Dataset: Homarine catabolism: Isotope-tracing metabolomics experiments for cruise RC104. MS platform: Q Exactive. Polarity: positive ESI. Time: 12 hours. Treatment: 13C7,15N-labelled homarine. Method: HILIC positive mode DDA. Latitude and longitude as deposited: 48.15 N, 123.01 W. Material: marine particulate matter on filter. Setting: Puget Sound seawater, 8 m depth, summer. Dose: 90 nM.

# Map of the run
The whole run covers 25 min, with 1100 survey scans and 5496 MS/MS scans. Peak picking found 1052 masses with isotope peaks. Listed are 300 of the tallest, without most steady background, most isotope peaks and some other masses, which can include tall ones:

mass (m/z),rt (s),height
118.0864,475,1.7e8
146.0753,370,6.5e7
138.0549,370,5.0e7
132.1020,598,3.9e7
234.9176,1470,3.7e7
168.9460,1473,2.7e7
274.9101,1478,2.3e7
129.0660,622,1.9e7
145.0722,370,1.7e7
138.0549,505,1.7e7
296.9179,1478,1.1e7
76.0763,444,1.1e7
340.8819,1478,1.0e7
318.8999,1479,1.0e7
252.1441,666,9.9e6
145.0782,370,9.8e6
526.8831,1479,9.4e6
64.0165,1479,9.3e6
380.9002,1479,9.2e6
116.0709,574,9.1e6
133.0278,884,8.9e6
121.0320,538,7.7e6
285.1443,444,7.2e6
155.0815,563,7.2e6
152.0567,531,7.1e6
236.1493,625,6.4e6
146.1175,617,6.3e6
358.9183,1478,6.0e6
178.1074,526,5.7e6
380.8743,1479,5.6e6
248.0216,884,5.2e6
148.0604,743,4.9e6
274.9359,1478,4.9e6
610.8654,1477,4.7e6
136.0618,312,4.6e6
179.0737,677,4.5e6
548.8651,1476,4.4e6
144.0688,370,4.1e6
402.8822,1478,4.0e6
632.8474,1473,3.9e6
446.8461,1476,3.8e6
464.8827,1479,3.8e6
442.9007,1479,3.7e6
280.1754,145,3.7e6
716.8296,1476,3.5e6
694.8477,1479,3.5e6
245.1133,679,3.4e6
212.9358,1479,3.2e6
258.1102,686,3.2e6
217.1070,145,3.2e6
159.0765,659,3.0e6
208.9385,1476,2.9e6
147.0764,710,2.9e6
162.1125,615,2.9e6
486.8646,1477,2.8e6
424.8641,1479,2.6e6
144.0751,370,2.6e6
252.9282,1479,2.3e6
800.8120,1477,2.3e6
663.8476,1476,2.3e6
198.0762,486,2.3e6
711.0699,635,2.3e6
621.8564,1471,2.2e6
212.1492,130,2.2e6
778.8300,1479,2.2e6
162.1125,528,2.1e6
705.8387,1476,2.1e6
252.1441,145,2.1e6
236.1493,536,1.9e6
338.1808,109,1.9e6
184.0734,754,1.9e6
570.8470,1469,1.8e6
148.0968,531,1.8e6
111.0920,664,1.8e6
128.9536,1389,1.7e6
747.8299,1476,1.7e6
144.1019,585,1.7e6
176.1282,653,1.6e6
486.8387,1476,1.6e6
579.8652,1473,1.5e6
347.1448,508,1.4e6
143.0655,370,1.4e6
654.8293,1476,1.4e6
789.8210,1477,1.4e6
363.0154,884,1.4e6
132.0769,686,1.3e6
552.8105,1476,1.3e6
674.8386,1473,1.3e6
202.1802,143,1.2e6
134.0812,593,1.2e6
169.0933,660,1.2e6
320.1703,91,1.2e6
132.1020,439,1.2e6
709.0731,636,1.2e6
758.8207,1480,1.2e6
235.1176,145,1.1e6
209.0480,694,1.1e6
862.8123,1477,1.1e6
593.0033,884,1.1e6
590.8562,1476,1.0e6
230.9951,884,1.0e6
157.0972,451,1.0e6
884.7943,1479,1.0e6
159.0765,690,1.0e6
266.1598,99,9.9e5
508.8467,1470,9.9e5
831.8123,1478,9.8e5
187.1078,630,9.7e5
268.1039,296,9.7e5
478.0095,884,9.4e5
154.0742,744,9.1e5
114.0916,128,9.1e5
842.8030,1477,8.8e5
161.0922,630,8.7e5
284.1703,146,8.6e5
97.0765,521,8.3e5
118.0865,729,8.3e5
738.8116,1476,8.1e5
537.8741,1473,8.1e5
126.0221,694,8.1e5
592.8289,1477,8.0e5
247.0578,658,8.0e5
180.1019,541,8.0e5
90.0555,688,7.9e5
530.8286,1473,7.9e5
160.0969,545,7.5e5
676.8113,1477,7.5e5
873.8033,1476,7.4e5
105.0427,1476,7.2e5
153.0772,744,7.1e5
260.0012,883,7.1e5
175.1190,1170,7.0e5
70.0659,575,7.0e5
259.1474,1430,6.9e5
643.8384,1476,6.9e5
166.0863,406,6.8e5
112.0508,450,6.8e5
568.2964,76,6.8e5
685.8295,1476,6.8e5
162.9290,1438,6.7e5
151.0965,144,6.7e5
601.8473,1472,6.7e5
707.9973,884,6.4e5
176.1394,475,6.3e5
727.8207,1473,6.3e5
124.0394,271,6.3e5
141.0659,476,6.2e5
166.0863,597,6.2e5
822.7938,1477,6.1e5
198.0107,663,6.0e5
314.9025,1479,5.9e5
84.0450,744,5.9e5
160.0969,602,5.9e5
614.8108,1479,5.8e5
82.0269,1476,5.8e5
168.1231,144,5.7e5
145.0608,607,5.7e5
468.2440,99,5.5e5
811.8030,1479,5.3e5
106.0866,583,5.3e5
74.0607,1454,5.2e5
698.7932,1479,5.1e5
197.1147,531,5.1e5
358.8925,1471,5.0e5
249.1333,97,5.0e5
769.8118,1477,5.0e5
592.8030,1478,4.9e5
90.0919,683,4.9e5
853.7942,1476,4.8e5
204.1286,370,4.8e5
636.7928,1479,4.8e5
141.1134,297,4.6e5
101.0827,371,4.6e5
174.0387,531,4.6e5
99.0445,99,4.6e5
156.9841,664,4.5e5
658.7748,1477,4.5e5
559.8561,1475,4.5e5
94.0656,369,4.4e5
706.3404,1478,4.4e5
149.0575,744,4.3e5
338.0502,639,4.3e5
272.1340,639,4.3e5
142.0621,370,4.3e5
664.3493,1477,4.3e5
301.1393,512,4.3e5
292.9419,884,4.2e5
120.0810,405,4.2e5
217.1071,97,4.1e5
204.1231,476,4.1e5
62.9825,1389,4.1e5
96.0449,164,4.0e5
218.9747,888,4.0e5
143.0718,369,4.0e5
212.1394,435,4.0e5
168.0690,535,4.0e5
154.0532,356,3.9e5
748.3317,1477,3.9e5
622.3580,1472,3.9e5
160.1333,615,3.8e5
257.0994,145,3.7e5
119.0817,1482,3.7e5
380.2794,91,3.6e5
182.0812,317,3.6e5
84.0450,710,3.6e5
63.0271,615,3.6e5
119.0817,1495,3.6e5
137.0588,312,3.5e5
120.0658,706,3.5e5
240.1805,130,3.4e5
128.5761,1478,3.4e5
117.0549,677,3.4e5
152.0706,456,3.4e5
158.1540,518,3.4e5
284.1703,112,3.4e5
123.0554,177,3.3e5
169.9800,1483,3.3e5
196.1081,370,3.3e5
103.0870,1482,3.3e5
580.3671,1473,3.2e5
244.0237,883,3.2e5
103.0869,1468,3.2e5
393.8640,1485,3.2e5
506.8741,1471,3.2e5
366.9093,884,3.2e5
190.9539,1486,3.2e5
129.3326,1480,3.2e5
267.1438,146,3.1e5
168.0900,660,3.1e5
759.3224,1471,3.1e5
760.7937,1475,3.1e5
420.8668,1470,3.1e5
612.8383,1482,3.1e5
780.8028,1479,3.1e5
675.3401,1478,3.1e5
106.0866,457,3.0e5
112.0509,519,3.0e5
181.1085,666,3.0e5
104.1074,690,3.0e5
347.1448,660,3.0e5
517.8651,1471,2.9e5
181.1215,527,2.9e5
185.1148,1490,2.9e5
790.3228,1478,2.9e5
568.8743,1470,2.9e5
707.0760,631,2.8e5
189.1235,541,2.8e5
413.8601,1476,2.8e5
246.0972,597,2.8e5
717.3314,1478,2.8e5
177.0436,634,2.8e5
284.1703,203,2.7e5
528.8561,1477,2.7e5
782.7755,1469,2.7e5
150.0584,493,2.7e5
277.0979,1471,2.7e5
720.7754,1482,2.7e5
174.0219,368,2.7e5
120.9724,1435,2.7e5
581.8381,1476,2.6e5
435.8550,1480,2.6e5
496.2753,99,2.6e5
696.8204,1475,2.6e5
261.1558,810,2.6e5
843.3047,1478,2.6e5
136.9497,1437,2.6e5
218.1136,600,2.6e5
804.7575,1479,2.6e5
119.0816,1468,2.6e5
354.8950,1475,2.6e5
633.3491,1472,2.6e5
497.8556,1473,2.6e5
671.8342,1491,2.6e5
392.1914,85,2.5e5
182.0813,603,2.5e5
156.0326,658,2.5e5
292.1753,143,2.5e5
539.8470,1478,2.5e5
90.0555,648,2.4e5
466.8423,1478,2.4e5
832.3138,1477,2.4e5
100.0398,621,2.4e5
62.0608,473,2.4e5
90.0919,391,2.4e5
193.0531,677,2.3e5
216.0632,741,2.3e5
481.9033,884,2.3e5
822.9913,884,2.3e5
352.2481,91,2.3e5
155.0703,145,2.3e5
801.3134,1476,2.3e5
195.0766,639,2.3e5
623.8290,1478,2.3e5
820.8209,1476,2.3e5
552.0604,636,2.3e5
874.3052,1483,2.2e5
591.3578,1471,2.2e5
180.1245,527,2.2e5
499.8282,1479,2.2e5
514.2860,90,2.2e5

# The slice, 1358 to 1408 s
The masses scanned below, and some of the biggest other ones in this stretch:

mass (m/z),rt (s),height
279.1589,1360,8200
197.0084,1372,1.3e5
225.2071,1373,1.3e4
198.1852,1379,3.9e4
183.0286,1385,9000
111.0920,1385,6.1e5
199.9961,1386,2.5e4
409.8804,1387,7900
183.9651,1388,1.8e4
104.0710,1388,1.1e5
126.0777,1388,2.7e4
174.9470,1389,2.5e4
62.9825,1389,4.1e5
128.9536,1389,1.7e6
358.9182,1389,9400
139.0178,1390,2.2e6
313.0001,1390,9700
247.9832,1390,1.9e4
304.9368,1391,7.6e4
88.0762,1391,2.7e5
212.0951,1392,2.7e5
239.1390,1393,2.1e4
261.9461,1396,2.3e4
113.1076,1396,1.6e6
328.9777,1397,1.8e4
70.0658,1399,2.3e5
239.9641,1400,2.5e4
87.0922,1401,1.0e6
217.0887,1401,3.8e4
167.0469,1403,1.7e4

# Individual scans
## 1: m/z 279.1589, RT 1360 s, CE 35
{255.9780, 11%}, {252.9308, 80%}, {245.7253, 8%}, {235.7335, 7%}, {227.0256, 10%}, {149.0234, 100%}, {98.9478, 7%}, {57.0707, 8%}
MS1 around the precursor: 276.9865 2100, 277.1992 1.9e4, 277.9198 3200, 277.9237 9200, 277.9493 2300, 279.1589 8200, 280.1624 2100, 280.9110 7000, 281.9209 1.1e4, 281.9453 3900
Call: [M+H]+ of C16H22O4; a weak lead is Dibutyl phthalate, CCCCOC(=O)c1ccccc1C(=O)OCCCC or something close to it. Confidence 0.52. Likely class: Benzene and substituted derivatives.
Fragment ions: 149.0234: C8H5O3+ | 57.0707: C4H9+

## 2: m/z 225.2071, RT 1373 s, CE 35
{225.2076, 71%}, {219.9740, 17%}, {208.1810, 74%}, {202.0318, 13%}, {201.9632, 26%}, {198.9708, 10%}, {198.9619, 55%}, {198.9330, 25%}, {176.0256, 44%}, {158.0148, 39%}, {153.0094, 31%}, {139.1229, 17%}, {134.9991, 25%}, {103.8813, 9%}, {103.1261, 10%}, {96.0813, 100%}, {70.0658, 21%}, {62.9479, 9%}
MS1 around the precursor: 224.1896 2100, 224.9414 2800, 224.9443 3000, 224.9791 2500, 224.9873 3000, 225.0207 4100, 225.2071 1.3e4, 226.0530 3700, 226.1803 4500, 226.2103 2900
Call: Best ion formula, uncertain: C12H25N4+. Some main peaks are unassigned, so the spectrum may be mixed. The spectrum may be mixed.

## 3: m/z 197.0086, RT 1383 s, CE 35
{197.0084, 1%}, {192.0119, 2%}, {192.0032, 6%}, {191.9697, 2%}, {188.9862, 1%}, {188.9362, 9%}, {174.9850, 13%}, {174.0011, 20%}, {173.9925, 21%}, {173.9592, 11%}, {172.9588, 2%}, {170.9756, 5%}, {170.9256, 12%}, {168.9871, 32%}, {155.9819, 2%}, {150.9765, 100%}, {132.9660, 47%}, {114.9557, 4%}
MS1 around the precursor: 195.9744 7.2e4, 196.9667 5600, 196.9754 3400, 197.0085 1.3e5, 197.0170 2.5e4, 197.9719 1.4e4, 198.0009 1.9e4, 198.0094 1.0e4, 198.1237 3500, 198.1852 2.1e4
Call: Reads as inorganic or metal-containing ion. Confidence 0.80.

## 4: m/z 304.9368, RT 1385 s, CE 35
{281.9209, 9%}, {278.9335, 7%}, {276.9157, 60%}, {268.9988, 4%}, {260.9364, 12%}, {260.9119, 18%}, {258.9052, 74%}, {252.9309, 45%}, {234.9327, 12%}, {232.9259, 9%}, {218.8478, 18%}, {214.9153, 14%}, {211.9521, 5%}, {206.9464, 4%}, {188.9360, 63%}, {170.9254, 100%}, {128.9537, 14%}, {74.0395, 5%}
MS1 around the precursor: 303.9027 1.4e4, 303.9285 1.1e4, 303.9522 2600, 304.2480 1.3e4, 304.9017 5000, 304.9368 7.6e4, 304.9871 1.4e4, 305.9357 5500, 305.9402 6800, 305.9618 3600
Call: Reads as inorganic or metal-containing ion. Confidence 0.80.

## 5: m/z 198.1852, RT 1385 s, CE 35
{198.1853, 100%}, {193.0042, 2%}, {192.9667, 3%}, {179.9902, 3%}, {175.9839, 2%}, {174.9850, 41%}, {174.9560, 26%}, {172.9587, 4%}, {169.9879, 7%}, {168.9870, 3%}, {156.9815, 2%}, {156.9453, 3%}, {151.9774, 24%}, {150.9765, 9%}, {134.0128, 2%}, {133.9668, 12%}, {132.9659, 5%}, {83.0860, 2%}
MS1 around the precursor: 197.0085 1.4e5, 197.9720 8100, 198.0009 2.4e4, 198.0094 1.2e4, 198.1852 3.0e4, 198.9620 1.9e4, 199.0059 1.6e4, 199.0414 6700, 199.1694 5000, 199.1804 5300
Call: Reads as inorganic or metal-containing ion. Confidence 0.80. The spectrum may be mixed.

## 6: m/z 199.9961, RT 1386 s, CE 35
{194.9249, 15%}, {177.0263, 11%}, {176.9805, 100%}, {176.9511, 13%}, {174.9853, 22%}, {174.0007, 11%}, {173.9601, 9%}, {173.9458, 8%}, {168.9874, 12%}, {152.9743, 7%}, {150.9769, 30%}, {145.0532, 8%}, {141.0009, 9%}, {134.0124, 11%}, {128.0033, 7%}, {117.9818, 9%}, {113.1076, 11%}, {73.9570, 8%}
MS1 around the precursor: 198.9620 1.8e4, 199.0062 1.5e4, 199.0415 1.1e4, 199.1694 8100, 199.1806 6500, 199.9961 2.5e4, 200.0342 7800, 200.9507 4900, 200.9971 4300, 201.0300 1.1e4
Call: Reads as inorganic or metal-containing ion. Confidence 0.80.

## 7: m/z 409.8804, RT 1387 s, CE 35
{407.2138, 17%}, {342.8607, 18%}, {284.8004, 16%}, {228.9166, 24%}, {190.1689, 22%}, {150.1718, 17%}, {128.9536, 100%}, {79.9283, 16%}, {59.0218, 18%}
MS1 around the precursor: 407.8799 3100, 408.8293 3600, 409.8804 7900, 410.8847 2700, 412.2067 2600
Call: Reads as inorganic or metal-containing ion. Confidence 0.65.

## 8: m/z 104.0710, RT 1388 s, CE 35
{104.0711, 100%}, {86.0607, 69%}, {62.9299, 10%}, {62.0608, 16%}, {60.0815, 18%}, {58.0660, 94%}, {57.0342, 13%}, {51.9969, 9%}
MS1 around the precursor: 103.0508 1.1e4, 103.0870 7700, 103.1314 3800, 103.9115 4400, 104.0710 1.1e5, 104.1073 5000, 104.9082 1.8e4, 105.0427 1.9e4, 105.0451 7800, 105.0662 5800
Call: Tentatively 3-aminoisobutanoic acid, CC(CN)C(=O)O (C4H9NO2, [M+H]+). Confidence 0.70. Likely class: Carboxylic acids and derivatives.
Structure candidates for C4H9NO2 [M+H]+, most likely first: 3-aminoisobutanoic acid, CC(CN)C(=O)O (70%) | none of these (30%)
Fragment ions: 104.0711: precursor | 86.0607: C4H8NO+ (H2O lost) | 62.0608: C2H8NO+ (C2H2O lost) | 60.0815: C3H10N+ (CO2 lost) | 58.0660: C3H8N+ (CH2O2 lost) | 57.0342: C3H5O+ (CH5NO lost)

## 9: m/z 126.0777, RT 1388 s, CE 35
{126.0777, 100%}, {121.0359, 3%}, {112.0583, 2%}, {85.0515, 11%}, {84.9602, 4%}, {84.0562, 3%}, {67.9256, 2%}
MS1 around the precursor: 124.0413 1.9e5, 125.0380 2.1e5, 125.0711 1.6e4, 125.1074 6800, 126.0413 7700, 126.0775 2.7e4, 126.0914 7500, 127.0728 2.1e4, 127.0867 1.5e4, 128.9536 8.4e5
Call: Ion formula C4H8N5+; adduct and structure open. Confidence 1.00. Likely class: Triazines.
Fragment ions: 126.0777: precursor | 84.0562: C3H6N3+ (CH2N2 lost)

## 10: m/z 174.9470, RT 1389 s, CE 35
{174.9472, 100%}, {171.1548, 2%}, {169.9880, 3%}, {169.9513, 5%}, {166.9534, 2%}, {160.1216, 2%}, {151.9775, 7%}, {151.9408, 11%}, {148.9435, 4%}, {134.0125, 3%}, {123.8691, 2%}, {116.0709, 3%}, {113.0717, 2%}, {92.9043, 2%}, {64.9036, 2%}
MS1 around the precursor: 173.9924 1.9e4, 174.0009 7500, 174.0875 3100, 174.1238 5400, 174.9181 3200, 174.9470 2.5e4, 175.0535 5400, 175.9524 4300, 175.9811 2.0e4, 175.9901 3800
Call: Reads as inorganic or metal-containing ion. Confidence 0.65.

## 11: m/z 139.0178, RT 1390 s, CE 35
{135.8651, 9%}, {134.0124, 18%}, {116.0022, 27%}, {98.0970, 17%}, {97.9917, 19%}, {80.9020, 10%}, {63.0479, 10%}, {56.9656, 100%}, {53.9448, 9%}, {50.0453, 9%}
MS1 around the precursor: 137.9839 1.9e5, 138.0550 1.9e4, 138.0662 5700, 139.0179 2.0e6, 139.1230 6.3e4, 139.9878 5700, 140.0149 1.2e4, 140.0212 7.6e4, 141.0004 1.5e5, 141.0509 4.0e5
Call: Reads as calcium adduct ion (CaC4H7N2O+). Confidence 0.59.

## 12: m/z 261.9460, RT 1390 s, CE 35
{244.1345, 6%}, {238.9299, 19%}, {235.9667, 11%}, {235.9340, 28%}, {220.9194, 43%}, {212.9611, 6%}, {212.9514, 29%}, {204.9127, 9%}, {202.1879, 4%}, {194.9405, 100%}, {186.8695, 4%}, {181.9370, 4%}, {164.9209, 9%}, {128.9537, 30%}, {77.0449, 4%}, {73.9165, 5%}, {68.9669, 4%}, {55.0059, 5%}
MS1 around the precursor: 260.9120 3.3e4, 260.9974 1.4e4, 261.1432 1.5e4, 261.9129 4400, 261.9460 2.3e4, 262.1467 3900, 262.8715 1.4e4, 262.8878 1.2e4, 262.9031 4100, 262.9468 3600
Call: Reads as inorganic or metal-containing ion. Confidence 0.80.

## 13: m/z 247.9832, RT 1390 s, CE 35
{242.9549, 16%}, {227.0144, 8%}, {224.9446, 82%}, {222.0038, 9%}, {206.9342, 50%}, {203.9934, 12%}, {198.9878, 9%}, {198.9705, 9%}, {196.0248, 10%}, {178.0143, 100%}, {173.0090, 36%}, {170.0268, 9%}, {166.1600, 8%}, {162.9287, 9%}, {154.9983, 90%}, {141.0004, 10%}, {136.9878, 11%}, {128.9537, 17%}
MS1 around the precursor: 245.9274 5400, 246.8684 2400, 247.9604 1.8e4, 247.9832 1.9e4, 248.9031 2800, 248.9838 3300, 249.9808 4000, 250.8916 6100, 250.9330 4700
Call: Neutral losses: CO2 to 203.9934. By mass alone: 173.0090 C6H5O6+. No formula scored well. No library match.

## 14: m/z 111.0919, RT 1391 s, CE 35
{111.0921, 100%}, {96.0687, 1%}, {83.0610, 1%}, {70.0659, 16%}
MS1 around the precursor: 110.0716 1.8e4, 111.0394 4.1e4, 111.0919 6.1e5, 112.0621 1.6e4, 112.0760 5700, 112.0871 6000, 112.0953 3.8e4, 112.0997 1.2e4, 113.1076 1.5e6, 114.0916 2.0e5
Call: Ion formula C6H11N2+; adduct and structure open. Confidence 0.99.
Fragment ions: 111.0921: precursor | 70.0659: C4H8N+ (C2H3N lost)

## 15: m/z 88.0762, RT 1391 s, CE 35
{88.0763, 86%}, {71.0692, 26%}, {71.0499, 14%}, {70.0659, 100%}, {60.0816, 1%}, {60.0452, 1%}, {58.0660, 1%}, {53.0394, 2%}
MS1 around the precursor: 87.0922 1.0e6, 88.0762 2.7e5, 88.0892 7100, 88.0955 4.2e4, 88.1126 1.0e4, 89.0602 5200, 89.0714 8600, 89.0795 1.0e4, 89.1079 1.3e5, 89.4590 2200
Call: Neutral losses: NH3 to 71.0499, H2O to 70.0659. No formula scored well. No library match.

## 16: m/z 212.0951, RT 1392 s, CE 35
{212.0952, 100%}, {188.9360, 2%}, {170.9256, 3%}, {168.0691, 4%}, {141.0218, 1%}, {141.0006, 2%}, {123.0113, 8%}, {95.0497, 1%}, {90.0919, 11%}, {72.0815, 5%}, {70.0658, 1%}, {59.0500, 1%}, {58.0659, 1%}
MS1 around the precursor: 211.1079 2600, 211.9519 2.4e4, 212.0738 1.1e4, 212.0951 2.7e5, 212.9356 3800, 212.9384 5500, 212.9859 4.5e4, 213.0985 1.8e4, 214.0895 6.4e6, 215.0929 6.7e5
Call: Ion formula C7H18NO4S+; adduct and structure open. Confidence 1.00. Likely class: Organic sulfonic acids and derivatives.
Fragment ions: 212.0952: precursor | 168.0691: C5H14NO3S+ (C2H4O lost) | 141.0218: C3H9O4S+ (C4H9N lost) | 123.0113: C3H7O3S+ (C4H11NO lost) | 95.0497: C6H7O+ | 90.0919: C4H12NO+ | 72.0815: C4H10N+ | 70.0658: C4H8N+ | 59.0500: C3H7O+ | 58.0659: C3H8N+

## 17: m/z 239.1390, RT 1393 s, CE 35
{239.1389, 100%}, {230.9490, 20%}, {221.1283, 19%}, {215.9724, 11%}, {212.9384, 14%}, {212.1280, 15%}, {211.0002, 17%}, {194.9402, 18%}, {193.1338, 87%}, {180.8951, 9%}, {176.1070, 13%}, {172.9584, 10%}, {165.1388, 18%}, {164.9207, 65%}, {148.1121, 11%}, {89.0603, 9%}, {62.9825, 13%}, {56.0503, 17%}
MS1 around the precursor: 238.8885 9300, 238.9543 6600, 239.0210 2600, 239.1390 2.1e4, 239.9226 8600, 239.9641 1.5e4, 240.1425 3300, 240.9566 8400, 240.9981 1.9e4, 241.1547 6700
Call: Ion formula C12H19N2O3+; adduct and structure open. Confidence 0.93.
Fragment ions: 239.1389: precursor | 221.1283: C12H17N2O2+ (H2O lost) | 212.1280: C11H18NO3+ (HCN lost) | 193.1338: C11H17N2O+ (CH2O2 lost) | 176.1070: C11H14NO+ (CH5NO2 lost) | 165.1388: C10H17N2+ (C2H2O3 lost) | 148.1121: C10H14N+ (C2H5NO3 lost) | 56.0503: C3H6N+

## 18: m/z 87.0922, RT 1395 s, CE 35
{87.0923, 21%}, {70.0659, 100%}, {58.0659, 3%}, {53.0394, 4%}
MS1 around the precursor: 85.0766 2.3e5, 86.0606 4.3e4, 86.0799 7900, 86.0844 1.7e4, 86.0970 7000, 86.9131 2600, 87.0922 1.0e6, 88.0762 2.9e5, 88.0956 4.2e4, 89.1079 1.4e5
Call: Ion C4H11N2+, likely [M+H]+ of C4H10N2; structure open. Confidence 0.87.
Fragment ions: 87.0923: precursor | 70.0659: C4H8N+ (NH3 lost)

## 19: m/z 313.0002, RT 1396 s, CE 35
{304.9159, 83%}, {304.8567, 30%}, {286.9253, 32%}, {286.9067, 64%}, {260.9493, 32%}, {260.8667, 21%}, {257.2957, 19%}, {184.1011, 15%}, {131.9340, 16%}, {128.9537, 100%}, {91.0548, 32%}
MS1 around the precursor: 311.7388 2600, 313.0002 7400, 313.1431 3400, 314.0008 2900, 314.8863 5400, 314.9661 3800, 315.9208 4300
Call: Reads as inorganic or metal-containing ion. Confidence 0.80.

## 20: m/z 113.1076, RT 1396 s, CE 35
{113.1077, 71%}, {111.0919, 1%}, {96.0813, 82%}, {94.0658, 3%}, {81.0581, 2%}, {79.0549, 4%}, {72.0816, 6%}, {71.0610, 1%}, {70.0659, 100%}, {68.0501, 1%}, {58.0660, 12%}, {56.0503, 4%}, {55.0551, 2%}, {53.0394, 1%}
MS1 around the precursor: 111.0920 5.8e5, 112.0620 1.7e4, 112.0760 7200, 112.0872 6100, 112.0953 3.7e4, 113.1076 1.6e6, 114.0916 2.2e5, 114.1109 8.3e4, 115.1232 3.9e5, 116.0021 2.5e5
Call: Ion C6H13N2+, likely [M+H]+ of C6H12N2; structure open. Confidence 0.96.
Fragment ions: 113.1077: precursor | 96.0813: C6H10N+ (NH3 lost) | 72.0816: C4H10N+ (C2H3N lost) | 70.0659: C4H8N+ (C2H5N lost) | 58.0660: C3H8N+ (C3H5N lost)

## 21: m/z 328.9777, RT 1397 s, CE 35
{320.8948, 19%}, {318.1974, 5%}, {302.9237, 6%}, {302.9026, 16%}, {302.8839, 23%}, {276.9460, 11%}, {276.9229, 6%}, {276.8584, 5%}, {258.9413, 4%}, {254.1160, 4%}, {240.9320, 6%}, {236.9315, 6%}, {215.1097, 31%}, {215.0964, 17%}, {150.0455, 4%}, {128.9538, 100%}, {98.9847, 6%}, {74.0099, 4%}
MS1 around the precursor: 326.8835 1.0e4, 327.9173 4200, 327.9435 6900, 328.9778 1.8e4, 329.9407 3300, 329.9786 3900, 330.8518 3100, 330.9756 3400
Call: Reads as inorganic or metal-containing ion. Confidence 0.80.

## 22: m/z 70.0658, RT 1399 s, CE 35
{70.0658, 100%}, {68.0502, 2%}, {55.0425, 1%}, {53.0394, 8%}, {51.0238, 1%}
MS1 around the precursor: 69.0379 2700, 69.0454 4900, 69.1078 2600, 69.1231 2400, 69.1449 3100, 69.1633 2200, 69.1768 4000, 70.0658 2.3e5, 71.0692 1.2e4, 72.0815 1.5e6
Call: Best ion formula, uncertain: C4H8N+. Confidence 0.63.
Fragment ions: 70.0658: precursor | 53.0394: C4H5+ (NH3 lost)

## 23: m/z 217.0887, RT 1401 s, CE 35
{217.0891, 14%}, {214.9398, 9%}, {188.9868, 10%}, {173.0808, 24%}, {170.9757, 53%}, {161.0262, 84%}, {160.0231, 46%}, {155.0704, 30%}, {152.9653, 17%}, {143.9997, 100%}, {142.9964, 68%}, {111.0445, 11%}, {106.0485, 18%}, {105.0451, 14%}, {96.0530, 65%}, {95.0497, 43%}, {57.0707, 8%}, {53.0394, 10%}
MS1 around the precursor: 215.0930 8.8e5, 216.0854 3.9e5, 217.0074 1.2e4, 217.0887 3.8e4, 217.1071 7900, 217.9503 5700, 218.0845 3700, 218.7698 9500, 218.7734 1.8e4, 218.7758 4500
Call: Neutral losses: C4H8 to 161.0262. By mass alone: 155.0704 C8H11O3+, 111.0445 C6H7O2+, 95.0497 C6H7O+. No formula scored well. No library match.

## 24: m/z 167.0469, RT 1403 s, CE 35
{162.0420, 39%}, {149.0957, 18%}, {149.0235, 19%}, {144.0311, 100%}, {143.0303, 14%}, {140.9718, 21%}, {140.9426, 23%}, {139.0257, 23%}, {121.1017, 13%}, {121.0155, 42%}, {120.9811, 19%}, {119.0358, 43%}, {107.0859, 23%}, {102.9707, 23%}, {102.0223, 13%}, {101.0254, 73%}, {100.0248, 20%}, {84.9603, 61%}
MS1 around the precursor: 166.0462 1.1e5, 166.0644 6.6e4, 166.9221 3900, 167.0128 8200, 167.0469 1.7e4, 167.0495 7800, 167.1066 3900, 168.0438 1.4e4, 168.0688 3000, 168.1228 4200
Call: No formula scored well. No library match. The spectrum may be mixed.

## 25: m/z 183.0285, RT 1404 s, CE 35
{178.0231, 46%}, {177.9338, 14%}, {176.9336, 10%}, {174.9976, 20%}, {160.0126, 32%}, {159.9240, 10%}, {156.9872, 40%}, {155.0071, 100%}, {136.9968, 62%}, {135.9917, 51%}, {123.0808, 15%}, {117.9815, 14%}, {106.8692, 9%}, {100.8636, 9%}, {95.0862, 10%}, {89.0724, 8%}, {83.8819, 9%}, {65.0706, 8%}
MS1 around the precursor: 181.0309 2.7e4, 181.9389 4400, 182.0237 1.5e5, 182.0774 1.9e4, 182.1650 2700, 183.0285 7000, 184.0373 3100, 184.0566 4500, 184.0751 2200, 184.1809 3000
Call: No formula scored well. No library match.

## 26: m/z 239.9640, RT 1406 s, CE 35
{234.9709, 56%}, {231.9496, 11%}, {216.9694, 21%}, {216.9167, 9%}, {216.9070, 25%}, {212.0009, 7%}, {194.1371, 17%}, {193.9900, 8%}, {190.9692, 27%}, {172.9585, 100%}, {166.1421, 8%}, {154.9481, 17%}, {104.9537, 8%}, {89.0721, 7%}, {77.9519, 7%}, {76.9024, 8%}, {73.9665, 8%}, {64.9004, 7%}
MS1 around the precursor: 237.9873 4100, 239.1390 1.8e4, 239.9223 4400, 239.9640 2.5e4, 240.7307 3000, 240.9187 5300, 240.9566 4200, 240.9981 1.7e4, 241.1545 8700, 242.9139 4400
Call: Reads as inorganic or metal-containing ion. Confidence 0.80.

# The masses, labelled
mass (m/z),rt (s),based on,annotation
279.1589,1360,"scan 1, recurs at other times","tentatively Dibutyl phthalate or an isomer, C16H22O4 [M+H]+, usually a lab contaminant (perhaps background, or a peak's tail)"
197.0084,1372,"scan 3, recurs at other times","probably an inorganic or metal-containing ion (perhaps background, or a peak's tail)"
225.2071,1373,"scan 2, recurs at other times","tentatively C12H25N4+ (the spectrum may be mixed) (perhaps background, or a peak's tail)"
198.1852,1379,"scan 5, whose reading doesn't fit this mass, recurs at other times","unknown (perhaps background, or a peak's tail)"
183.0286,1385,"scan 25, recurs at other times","unknown (perhaps background, or a peak's tail)"
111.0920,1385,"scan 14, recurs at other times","C6H11N2+ (perhaps background, or a peak's tail)"
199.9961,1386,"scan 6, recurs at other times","probably an inorganic or metal-containing ion (perhaps background, or a peak's tail)"
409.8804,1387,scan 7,probably an inorganic or metal-containing ion
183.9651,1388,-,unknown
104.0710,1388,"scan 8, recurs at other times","tentatively 3-aminoisobutanoic acid, C4H9NO2 [M+H]+ (perhaps background, or a peak's tail)"
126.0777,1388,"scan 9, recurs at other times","C4H8N5+ (perhaps background, or a peak's tail)"
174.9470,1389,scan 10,probably an inorganic or metal-containing ion
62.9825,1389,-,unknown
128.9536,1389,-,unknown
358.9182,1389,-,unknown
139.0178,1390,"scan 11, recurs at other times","probably a calcium adduct ion (perhaps background, or a peak's tail)"
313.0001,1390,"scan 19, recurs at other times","probably an inorganic or metal-containing ion (perhaps background, or a peak's tail)"
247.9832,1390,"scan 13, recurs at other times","unknown (perhaps background, or a peak's tail)"
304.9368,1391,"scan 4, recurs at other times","probably an inorganic or metal-containing ion (perhaps background, or a peak's tail)"
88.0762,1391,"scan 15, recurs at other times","unknown (perhaps background, or a peak's tail)"
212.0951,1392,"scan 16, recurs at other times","C7H18NO4S+ (perhaps background, or a peak's tail)"
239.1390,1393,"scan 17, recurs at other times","C12H19N2O3+ (perhaps background, or a peak's tail)"
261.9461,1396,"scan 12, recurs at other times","probably an inorganic or metal-containing ion (perhaps background, or a peak's tail)"
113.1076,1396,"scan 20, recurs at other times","probably C6H12N2 [M+H]+ (perhaps background, or a peak's tail)"
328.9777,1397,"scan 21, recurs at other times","probably an inorganic or metal-containing ion (perhaps background, or a peak's tail)"
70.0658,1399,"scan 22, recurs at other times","tentatively C4H8N+ (perhaps background, or a peak's tail)"
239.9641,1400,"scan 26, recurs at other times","probably an inorganic or metal-containing ion (perhaps background, or a peak's tail)"
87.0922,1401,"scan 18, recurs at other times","probably C4H10N2 [M+H]+ (perhaps background, or a peak's tail)"
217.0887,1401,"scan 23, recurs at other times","unknown (perhaps background, or a peak's tail)"
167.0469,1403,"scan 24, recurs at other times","unknown (perhaps background, or a peak's tail)"